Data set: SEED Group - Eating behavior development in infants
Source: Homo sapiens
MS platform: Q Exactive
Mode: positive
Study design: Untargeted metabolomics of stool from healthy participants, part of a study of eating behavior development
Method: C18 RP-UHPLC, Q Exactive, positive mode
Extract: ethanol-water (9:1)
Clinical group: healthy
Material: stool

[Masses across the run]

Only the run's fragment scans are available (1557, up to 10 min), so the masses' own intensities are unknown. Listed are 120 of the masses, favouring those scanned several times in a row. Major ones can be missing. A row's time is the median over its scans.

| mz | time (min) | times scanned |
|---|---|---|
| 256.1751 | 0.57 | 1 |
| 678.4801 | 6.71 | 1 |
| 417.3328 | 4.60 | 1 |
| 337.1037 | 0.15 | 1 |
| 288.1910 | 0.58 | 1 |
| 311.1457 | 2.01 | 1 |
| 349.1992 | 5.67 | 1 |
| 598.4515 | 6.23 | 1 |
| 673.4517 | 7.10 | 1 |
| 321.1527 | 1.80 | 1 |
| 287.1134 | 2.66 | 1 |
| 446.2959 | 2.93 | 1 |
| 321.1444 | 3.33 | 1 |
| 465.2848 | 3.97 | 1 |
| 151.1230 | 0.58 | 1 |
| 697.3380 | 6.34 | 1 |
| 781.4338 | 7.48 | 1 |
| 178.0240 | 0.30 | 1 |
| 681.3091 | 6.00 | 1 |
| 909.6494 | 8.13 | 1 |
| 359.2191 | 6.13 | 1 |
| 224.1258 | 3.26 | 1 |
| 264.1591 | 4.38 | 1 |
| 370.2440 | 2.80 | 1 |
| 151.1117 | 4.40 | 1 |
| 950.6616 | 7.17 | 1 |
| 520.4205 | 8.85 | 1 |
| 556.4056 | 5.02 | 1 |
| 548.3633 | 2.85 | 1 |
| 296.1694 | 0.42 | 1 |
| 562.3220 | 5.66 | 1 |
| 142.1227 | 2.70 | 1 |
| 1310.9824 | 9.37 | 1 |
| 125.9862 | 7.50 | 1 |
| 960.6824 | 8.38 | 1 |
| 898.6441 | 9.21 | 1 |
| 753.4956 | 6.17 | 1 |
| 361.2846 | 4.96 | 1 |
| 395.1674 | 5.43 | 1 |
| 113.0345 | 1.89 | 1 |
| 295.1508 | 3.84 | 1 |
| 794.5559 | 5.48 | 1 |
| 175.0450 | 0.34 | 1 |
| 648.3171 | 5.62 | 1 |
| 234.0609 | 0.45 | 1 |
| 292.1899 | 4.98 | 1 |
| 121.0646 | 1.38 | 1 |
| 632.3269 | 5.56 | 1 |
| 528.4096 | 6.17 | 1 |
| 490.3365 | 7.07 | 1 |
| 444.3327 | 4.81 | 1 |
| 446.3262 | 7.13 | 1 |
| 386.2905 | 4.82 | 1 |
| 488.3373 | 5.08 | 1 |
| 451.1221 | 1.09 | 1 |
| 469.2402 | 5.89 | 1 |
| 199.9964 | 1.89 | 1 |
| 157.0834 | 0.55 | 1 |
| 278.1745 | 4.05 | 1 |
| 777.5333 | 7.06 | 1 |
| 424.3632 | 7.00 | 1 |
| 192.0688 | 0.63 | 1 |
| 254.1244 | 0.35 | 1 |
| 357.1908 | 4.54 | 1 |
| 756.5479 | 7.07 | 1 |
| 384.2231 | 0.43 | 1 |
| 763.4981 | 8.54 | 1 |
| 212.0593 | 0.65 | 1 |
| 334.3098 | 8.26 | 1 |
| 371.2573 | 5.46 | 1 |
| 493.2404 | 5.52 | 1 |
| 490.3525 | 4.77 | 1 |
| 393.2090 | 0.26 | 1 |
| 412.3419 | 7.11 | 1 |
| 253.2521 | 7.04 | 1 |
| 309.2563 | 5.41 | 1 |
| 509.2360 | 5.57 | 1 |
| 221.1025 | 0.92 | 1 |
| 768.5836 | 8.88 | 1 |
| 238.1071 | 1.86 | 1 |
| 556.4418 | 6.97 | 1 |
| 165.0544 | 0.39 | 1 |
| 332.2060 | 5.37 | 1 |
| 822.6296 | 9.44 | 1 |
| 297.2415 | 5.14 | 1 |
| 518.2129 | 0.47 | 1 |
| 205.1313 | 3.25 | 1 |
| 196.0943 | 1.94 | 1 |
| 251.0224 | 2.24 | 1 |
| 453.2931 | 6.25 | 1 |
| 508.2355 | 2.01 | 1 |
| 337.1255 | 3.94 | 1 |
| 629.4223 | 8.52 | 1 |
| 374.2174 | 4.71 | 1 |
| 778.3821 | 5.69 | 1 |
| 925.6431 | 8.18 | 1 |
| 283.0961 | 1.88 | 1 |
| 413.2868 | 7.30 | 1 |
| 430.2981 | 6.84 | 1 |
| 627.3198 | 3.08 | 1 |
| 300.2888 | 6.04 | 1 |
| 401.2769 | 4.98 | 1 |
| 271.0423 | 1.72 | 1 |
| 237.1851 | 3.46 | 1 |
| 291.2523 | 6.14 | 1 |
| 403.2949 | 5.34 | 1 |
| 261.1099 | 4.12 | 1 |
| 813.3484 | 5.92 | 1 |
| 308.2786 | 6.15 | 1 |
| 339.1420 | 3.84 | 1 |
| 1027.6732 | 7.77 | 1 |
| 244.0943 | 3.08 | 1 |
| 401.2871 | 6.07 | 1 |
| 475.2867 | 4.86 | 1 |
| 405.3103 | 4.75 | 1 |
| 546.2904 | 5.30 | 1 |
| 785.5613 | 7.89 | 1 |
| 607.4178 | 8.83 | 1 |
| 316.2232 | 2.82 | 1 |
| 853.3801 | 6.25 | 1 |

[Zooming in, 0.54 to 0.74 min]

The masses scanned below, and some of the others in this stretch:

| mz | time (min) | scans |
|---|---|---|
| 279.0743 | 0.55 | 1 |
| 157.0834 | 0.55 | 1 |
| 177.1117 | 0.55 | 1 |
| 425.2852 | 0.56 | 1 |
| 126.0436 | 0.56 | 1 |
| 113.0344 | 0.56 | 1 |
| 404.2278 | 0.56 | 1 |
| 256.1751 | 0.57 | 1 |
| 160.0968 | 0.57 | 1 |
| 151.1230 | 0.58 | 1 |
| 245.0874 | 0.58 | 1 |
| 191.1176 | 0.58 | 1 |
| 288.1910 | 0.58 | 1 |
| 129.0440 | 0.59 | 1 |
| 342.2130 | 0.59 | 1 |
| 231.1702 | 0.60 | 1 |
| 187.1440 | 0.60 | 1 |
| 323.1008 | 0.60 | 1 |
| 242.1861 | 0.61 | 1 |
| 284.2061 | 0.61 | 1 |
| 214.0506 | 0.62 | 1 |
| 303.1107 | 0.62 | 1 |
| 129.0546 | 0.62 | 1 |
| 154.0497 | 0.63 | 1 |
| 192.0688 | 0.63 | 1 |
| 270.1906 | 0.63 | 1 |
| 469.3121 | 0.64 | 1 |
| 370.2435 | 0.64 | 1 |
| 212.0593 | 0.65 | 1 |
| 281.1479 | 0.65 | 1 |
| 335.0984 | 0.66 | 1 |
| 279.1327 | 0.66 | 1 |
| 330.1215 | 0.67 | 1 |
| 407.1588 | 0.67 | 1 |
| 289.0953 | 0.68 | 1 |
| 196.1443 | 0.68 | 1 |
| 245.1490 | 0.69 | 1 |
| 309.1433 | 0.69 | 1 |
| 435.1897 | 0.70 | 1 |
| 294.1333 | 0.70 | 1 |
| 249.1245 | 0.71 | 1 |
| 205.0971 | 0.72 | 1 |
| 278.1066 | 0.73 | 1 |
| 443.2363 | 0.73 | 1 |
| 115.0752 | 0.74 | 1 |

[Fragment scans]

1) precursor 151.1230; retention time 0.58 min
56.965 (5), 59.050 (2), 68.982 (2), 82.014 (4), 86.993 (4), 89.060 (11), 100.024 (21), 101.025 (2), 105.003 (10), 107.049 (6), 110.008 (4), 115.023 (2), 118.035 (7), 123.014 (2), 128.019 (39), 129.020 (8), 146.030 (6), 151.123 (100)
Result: Tentative composition C9H15N2+. This scan alone may not settle the call.

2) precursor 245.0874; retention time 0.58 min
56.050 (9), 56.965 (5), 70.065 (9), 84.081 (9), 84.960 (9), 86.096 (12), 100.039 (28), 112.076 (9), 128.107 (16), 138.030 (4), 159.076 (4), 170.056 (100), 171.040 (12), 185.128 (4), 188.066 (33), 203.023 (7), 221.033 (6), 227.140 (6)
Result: C8H13N4O5+; most likely C8H12N4O5 as [M+H]+. No structure assigned. Likely class: Carboxylic acids and derivatives.
Fragment ions: m/z 188.066 C6H10N3O4+ (loss of C2H3NO); m/z 171.040 C6H7N2O4+ (loss of C2H6N2O); m/z 170.056 C6H8N3O3+ (loss of C2H5NO2); m/z 159.076 C6H11N2O3+ (loss of C2H2N2O2); m/z 112.076 C6H10NO+ (loss of C2H3N3O4); m/z 100.039 C4H6NO2+ (loss of C4H7N3O3); m/z 86.096 C5H12N+ (loss of C3HN3O5); m/z 84.081 C5H10N+ (loss of C3H3N3O5); m/z 70.065 C4H8N+ (loss of C4H5N3O5); m/z 56.050 C3H6N+ (loss of C5H7N3O5)

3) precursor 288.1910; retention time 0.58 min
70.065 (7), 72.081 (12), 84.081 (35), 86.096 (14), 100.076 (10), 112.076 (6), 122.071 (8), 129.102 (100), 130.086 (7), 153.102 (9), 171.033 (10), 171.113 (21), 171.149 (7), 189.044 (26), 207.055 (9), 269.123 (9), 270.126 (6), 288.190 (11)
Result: Tentative composition C13H26N3O4+. Likely class: Carboxylic acids and derivatives.
Fragment ions: m/z 288.190 C13H26N3O4+ precursor; m/z 171.149 C9H19N2O+ (loss of C4H7NO3); m/z 171.113 C8H15N2O2+ (loss of C5H11NO2); m/z 153.102 C8H13N2O+ (loss of C5H13NO3); m/z 130.086 C6H12NO2+ (loss of C7H14N2O2); m/z 129.102 C6H13N2O+ (loss of C7H13NO3); m/z 122.071 C6H8N3+; m/z 112.076 C6H10NO+ (loss of C7H16N2O3); m/z 100.076 C5H10NO+ (loss of C8H16N2O3); m/z 86.096 C5H12N+; m/z 84.081 C5H10N+; m/z 72.081 C4H10N+; m/z 70.065 C4H8N+
Chance of each structure for C13H25N3O4 [M+H]+: CCCC(NC(C)=O)C(=O)NC(CCCCN)C(=O)O (in silico) 5%; Gly-Val-Ile, CCC(C)C(NC(=O)C(NC(=O)CN)C(C)C)C(=O)O 5%; other 90%

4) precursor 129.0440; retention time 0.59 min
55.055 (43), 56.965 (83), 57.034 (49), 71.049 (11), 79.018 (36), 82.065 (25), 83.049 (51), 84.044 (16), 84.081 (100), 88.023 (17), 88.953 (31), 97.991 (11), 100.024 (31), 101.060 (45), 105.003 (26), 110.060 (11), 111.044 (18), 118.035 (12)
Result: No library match. Formula: undetermined. Fragments with one fitting formula: 84.044 C4H6NO+, 83.049 C5H7O+, 71.049 C4H7O+, 57.034 C3H5O+, 55.055 C4H7+. Possible markers: 84.044 (glutamate or glutamine fragment).

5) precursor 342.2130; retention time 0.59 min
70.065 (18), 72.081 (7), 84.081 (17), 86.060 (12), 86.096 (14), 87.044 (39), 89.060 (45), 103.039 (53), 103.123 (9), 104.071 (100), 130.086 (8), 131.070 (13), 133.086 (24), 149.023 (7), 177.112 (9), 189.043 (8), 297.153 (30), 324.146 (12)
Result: Tentative composition C14H32NO8+. This scan alone may not settle the call.
Fragment ions: m/z 297.153 C12H25O8+ (loss of C2H7N); m/z 177.112 C8H17O4+ (loss of C6H15NO4); m/z 149.023 C8H5O3+; m/z 131.070 C6H11O3+; m/z 103.039 C4H7O3+; m/z 89.060 C4H9O2+; m/z 87.044 C4H7O2+

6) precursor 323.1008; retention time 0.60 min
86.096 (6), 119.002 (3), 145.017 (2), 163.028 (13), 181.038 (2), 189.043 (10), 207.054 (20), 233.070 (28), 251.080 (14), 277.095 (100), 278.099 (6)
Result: Reads as metal adduct ion.

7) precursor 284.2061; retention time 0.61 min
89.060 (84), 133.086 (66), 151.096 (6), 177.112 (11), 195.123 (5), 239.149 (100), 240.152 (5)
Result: [M+NH4]+ of C12H26O6; best candidate, uncertain: 3,6,9,12,15-Pentaoxaheptadecan-1-ol, CCOCCOCCOCCOCCOCCO. Likely class: Organooxygen compounds.
Fragment ions: m/z 239.149 C10H23O6+ (loss of C2H7N); m/z 195.123 C8H19O5+ (loss of C4H11NO); m/z 151.096 C6H15O4+ (loss of C6H15NO2); m/z 89.060 C4H9O2+
Chance of each structure for C12H26O6 [M+NH4]+: 3,6,9,12,15-Pentaoxaheptadecan-1-ol, CCOCCOCCOCCOCCOCCO 55%; other 45%

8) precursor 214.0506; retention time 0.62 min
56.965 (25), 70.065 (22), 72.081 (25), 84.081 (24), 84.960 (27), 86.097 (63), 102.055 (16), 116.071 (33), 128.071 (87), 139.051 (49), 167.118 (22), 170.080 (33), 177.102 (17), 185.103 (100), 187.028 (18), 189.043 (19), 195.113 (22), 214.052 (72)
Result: The ion is C7H13NNaO3S+. Another ion of the same compound would help confirm this.

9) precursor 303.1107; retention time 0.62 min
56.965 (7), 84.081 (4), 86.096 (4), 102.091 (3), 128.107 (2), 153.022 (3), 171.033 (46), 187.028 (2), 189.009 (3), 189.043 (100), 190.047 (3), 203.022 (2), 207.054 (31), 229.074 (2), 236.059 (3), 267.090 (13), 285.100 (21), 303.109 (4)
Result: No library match. Formula: undetermined. Mass differences fit H2O to 285.100, 2 H2O to 267.090.

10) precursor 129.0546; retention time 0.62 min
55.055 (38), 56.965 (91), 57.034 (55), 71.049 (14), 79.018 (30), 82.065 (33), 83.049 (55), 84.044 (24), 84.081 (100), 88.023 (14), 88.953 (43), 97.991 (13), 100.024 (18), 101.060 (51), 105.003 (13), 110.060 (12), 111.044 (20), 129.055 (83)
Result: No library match. Formula: undetermined. Mass differences fit H2O to 111.044, CO to 101.060, CH2O2 to 83.049, C2H2O3 to 55.055. Fragments with one fitting formula: 111.044 C6H7O2+, 101.060 C5H9O2+, 84.044 C4H6NO+, 83.049 C5H7O+, 71.049 C4H7O+, 57.034 C3H5O+, 55.055 C4H7+. Possible markers: 84.044 (glutamate or glutamine fragment).

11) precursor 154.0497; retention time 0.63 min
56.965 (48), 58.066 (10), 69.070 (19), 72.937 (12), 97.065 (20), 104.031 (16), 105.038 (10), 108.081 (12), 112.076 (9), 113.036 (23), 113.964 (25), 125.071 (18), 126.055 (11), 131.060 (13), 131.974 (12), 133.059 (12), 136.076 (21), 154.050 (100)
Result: Tentative composition C7H8NO3+. Some main peaks are unassigned, so the spectrum may be mixed.

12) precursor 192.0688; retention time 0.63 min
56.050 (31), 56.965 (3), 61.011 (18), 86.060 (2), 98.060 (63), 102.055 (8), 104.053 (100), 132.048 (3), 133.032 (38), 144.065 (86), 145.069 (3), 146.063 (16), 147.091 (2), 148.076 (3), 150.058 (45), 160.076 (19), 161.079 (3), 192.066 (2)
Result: [M+H]+ of N-acetyl-dl-methionine (C7H13NO3S); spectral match. CSCCC(NC(C)=O)C(=O)O The isomer CCCC(=O)NC(CS)C(=O)O fits about as well. (Organic acids and derivatives / Carboxylic acids and derivatives).
Fragment ions: m/z 150.058 C5H12NO2S+ (loss of C2H2O); m/z 146.063 C6H12NOS+ (loss of CH2O2); m/z 144.065 C6H10NO3+ (loss of CH4S); m/z 133.032 C5H9O2S+ (loss of C2H5NO); m/z 104.053 C4H10NS+ (loss of C3H4O3); m/z 102.055 C4H8NO2+ (loss of C3H6OS); m/z 98.060 C5H8NO+ (loss of C2H6O2S); m/z 61.011 C2H5S+ (loss of C5H9NO3); m/z 56.050 C3H6N+ (loss of C4H8O3S)

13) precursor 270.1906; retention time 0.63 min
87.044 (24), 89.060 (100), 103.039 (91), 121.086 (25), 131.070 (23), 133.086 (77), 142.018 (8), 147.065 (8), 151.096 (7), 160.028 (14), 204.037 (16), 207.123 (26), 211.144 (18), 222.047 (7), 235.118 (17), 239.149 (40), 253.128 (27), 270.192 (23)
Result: Tentative composition C12H24N5O2+. This scan alone may not settle the call.

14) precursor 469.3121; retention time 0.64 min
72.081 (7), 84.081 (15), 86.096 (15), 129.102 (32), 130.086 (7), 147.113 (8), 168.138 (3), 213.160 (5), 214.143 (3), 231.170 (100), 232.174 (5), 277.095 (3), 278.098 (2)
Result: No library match. Candidate ion formulas, none certain: C21H45N2O9+, score 0.15. Fragments with one fitting formula: 147.113 C6H15N2O2+, 130.086 C6H12NO2+, 129.102 C6H13N2O+, 86.096 C5H12N+, 84.081 C5H10N+, 72.081 C4H10N+. Possible markers: 86.096 (leucine or isoleucine immonium).

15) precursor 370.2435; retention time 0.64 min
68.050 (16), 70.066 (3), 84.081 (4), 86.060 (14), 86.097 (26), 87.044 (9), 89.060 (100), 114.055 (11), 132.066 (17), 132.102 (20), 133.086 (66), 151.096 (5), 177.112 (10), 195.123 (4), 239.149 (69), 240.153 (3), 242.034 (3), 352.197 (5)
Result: Tentative composition C17H32N5O4+. Another ion of the same compound would help confirm this.
Fragment ions: m/z 151.096 C6H15O4+; m/z 132.102 C6H14NO2+; m/z 132.066 C5H10NO3+; m/z 114.055 C5H8NO2+; m/z 87.044 C4H7O2+; m/z 86.097 C5H12N+; m/z 86.060 C4H8NO+; m/z 68.050 C4H6N+

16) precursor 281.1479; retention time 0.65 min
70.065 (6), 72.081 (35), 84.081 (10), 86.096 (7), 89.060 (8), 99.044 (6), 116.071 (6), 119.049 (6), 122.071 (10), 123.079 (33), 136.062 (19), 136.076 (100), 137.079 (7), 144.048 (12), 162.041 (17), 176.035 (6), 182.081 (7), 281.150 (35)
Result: [M+H]+ of C14H20N2O4; a weak lead is Tyrosyl-Valine, CC(C)C(NC(=O)C(N)Cc1ccc(O)cc1)C(=O)O or something close to it. Likely class: Carboxylic acids and derivatives.
Fragment ions: m/z 281.150 C14H21N2O4+ precursor; m/z 182.081 C9H12NO3+ (loss of C5H9NO); m/z 136.076 C8H10NO+ (loss of C6H11NO3); m/z 119.049 C8H7O+ (loss of C6H14N2O3); m/z 116.071 C5H10NO2+ (loss of C9H11NO2); m/z 99.044 C5H7O2+ (loss of C9H14N2O2); m/z 86.096 C5H12N+ (loss of C9H9NO4); m/z 84.081 C5H10N+ (loss of C9H11NO4); m/z 72.081 C4H10N+; m/z 70.065 C4H8N+
Chance of each structure for C14H20N2O4 [M+H]+: Tyrosyl-Valine, CC(C)C(NC(=O)C(N)Cc1ccc(O)cc1)C(=O)O 15%; other 85%

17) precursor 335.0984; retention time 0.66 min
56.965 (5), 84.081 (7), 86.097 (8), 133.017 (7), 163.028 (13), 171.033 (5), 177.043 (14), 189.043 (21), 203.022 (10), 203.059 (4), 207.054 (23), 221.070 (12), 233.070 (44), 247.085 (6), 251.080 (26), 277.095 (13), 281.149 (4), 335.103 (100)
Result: Reads as metal adduct ion.

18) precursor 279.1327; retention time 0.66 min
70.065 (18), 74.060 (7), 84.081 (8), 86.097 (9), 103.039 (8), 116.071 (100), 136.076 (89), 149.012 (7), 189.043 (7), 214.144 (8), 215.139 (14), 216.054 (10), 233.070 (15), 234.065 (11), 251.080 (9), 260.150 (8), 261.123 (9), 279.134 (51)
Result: [M+H]+ of C14H18N2O4; a weak lead is tyrosyl-proline, NC(Cc1ccc(O)cc1)C(=O)N1CCCC1C(=O)O or something close to it. Likely class: Carboxylic acids and derivatives.
Fragment ions: m/z 279.134 C14H19N2O4+ precursor; m/z 261.123 C14H17N2O3+ (loss of H2O); m/z 136.076 C8H10NO+ (loss of C6H9NO3); m/z 116.071 C5H10NO2+ (loss of C9H9NO2); m/z 103.039 C4H7O3+ (loss of C10H12N2O); m/z 86.097 C5H12N+ (loss of C9H7NO4); m/z 84.081 C5H10N+ (loss of C9H9NO4); m/z 74.060 C3H8NO+; m/z 70.065 C4H8N+
Chance of each structure for C14H18N2O4 [M+H]+: tyrosyl-proline, NC(Cc1ccc(O)cc1)C(=O)N1CCCC1C(=O)O 43%; other 57%

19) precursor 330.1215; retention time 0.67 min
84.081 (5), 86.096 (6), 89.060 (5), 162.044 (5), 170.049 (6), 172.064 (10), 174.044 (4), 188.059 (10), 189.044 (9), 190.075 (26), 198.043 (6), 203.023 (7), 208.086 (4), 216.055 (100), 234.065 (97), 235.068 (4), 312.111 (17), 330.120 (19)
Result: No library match. Formula: undetermined. Mass differences fit H2O to 312.111. Fragments with one fitting formula: 89.060 C4H9O2+, 86.096 C5H12N+.

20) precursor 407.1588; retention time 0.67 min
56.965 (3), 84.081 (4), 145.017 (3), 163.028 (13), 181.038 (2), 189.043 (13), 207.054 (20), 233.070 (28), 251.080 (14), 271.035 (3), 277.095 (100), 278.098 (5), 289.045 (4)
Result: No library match. Candidate ion formulas, none certain: C15H27N4O7S+, score 0.12.

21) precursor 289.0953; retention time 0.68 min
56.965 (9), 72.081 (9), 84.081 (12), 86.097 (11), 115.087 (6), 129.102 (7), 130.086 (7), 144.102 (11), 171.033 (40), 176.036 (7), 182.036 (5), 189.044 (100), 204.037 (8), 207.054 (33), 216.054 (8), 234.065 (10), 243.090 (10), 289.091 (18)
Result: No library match. Formula: undetermined. Fragments with one fitting formula: 144.102 C7H14NO2+, 130.086 C6H12NO2+, 129.102 C6H13N2O+, 115.087 C5H11N2O+, 86.097 C5H12N+, 84.081 C5H10N+, 72.081 C4H10N+.

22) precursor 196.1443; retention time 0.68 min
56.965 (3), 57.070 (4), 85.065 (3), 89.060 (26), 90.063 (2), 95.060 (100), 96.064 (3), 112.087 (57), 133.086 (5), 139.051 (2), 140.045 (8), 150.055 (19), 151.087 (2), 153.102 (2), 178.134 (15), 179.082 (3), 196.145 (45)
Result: C10H18N3O+; most likely C10H17N3O as [M+H]+. No structure assigned. Likely class: Fatty Acyls.
Fragment ions: m/z 196.145 C10H18N3O+ precursor; m/z 178.134 C10H16N3+ (loss of H2O); m/z 112.087 C5H10N3+ (loss of C5H8O); m/z 95.060 C5H7N2+ (loss of C5H11NO); m/z 57.070 C4H9+ (loss of C6H9N3O)

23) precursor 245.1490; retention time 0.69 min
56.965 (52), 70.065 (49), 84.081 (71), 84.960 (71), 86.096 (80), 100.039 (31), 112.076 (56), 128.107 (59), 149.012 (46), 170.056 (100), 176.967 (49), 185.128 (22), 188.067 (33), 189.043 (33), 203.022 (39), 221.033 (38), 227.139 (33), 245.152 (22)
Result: Tentative composition C11H21N2O4+.

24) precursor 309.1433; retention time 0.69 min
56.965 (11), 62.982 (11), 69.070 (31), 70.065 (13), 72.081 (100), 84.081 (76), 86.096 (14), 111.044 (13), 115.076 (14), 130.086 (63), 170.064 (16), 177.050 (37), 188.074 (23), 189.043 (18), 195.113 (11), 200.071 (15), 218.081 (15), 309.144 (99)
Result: C15H21N2O5+; most likely C15H20N2O5 as [M+H]+. No structure assigned.
Fragment ions: m/z 309.144 C15H21N2O5+ precursor; m/z 218.081 C12H12NO3+ (loss of C3H9NO2); m/z 200.071 C12H10NO2+; m/z 195.113 C10H15N2O2+ (loss of C5H6O3); m/z 177.050 C5H9N2O5+ (loss of C10H12); m/z 130.086 C6H12NO2+ (loss of C9H9NO3); m/z 115.076 C6H11O2+ (loss of C9H10N2O3); m/z 111.044 C6H7O2+ (loss of C9H14N2O3); m/z 86.096 C5H12N+; m/z 84.081 C5H10N+; m/z 72.081 C4H10N+; m/z 70.065 C4H8N+; m/z 69.070 C5H9+

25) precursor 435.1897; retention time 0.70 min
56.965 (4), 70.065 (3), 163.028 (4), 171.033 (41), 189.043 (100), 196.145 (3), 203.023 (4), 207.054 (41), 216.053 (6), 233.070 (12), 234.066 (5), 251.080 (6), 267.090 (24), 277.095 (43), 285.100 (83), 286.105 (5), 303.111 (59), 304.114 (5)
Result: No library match. Candidate ion formulas, none certain: C17H31N4O7S+, score 0.10.

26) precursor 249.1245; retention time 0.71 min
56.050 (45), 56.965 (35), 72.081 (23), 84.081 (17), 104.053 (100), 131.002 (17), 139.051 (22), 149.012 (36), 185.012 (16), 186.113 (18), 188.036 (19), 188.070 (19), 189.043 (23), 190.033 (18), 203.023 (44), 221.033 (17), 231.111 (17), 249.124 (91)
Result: Tentative composition C13H17N2O3+. This scan alone may not settle the call.

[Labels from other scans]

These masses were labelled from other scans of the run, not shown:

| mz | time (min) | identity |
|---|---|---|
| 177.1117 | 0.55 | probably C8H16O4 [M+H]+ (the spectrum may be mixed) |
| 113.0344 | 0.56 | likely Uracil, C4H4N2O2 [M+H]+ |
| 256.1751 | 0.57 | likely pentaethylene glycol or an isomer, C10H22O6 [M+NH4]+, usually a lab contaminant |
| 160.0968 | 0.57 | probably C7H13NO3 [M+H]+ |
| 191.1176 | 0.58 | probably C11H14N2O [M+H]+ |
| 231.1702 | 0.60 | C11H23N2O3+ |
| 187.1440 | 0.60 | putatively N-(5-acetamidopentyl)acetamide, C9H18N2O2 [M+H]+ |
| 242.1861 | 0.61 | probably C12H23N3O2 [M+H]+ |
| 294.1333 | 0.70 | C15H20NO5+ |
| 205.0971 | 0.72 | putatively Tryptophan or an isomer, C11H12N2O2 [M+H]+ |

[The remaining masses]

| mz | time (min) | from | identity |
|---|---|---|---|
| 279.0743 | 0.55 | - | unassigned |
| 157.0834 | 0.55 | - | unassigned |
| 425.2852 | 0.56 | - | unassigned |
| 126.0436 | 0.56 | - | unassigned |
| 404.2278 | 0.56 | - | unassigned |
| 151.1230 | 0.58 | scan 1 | tentatively C9H15N2+ |
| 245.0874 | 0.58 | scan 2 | probably C8H12N4O5 [M+H]+ |
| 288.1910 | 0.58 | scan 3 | tentatively C13H26N3O4+ |
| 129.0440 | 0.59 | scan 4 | unassigned |
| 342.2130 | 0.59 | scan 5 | tentatively C14H32NO8+ |
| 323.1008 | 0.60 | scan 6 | probably a metal adduct ion |
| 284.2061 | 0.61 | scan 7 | tentatively 3,6,9,12,15-Pentaoxaheptadecan-1-ol, C12H26O6 [M+NH4]+, usually a lab contaminant |
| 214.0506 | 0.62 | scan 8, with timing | probably [M+Na]+ of the molecule that gives 192.0688 (putatively N-acetyl-dl-methionine or an isomer) |
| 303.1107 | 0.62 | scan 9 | unassigned |
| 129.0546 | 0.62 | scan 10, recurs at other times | unassigned (perhaps background, or a peak's tail) |
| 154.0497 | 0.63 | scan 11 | tentatively C7H8NO3+ (the spectrum may be mixed) |
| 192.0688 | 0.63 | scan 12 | putatively N-acetyl-dl-methionine or an isomer, C7H13NO3S [M+H]+ |
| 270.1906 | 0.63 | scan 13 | tentatively C12H24N5O2+ |
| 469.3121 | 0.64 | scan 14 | unassigned |
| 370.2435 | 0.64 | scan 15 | tentatively C17H32N5O4+ |
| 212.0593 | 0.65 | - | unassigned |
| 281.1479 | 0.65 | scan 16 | tentatively Tyrosyl-Valine or an isomer, C14H20N2O4 [M+H]+ |
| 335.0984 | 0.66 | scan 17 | probably a metal adduct ion |
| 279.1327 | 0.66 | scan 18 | tentatively tyrosyl-proline or an isomer, C14H18N2O4 [M+H]+ |
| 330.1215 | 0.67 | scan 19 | unassigned |
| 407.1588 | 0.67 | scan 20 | unassigned |
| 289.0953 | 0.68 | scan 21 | unassigned |
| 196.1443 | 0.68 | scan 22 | probably C10H17N3O [M+H]+ |
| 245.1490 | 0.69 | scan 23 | tentatively C11H21N2O4+ |
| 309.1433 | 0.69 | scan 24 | probably C15H20N2O5 [M+H]+ |
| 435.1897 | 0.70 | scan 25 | unassigned |
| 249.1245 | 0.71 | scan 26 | tentatively C13H17N2O3+ |
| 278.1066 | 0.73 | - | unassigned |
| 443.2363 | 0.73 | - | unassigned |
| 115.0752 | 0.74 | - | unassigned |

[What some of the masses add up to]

- At 0.63 min, 2 masses probably come from one molecule, putatively N-acetyl-dl-methionine or an isomer (C7H13NO3S): 192.0688 [M+H]+ and 214.0506 [M+Na]+.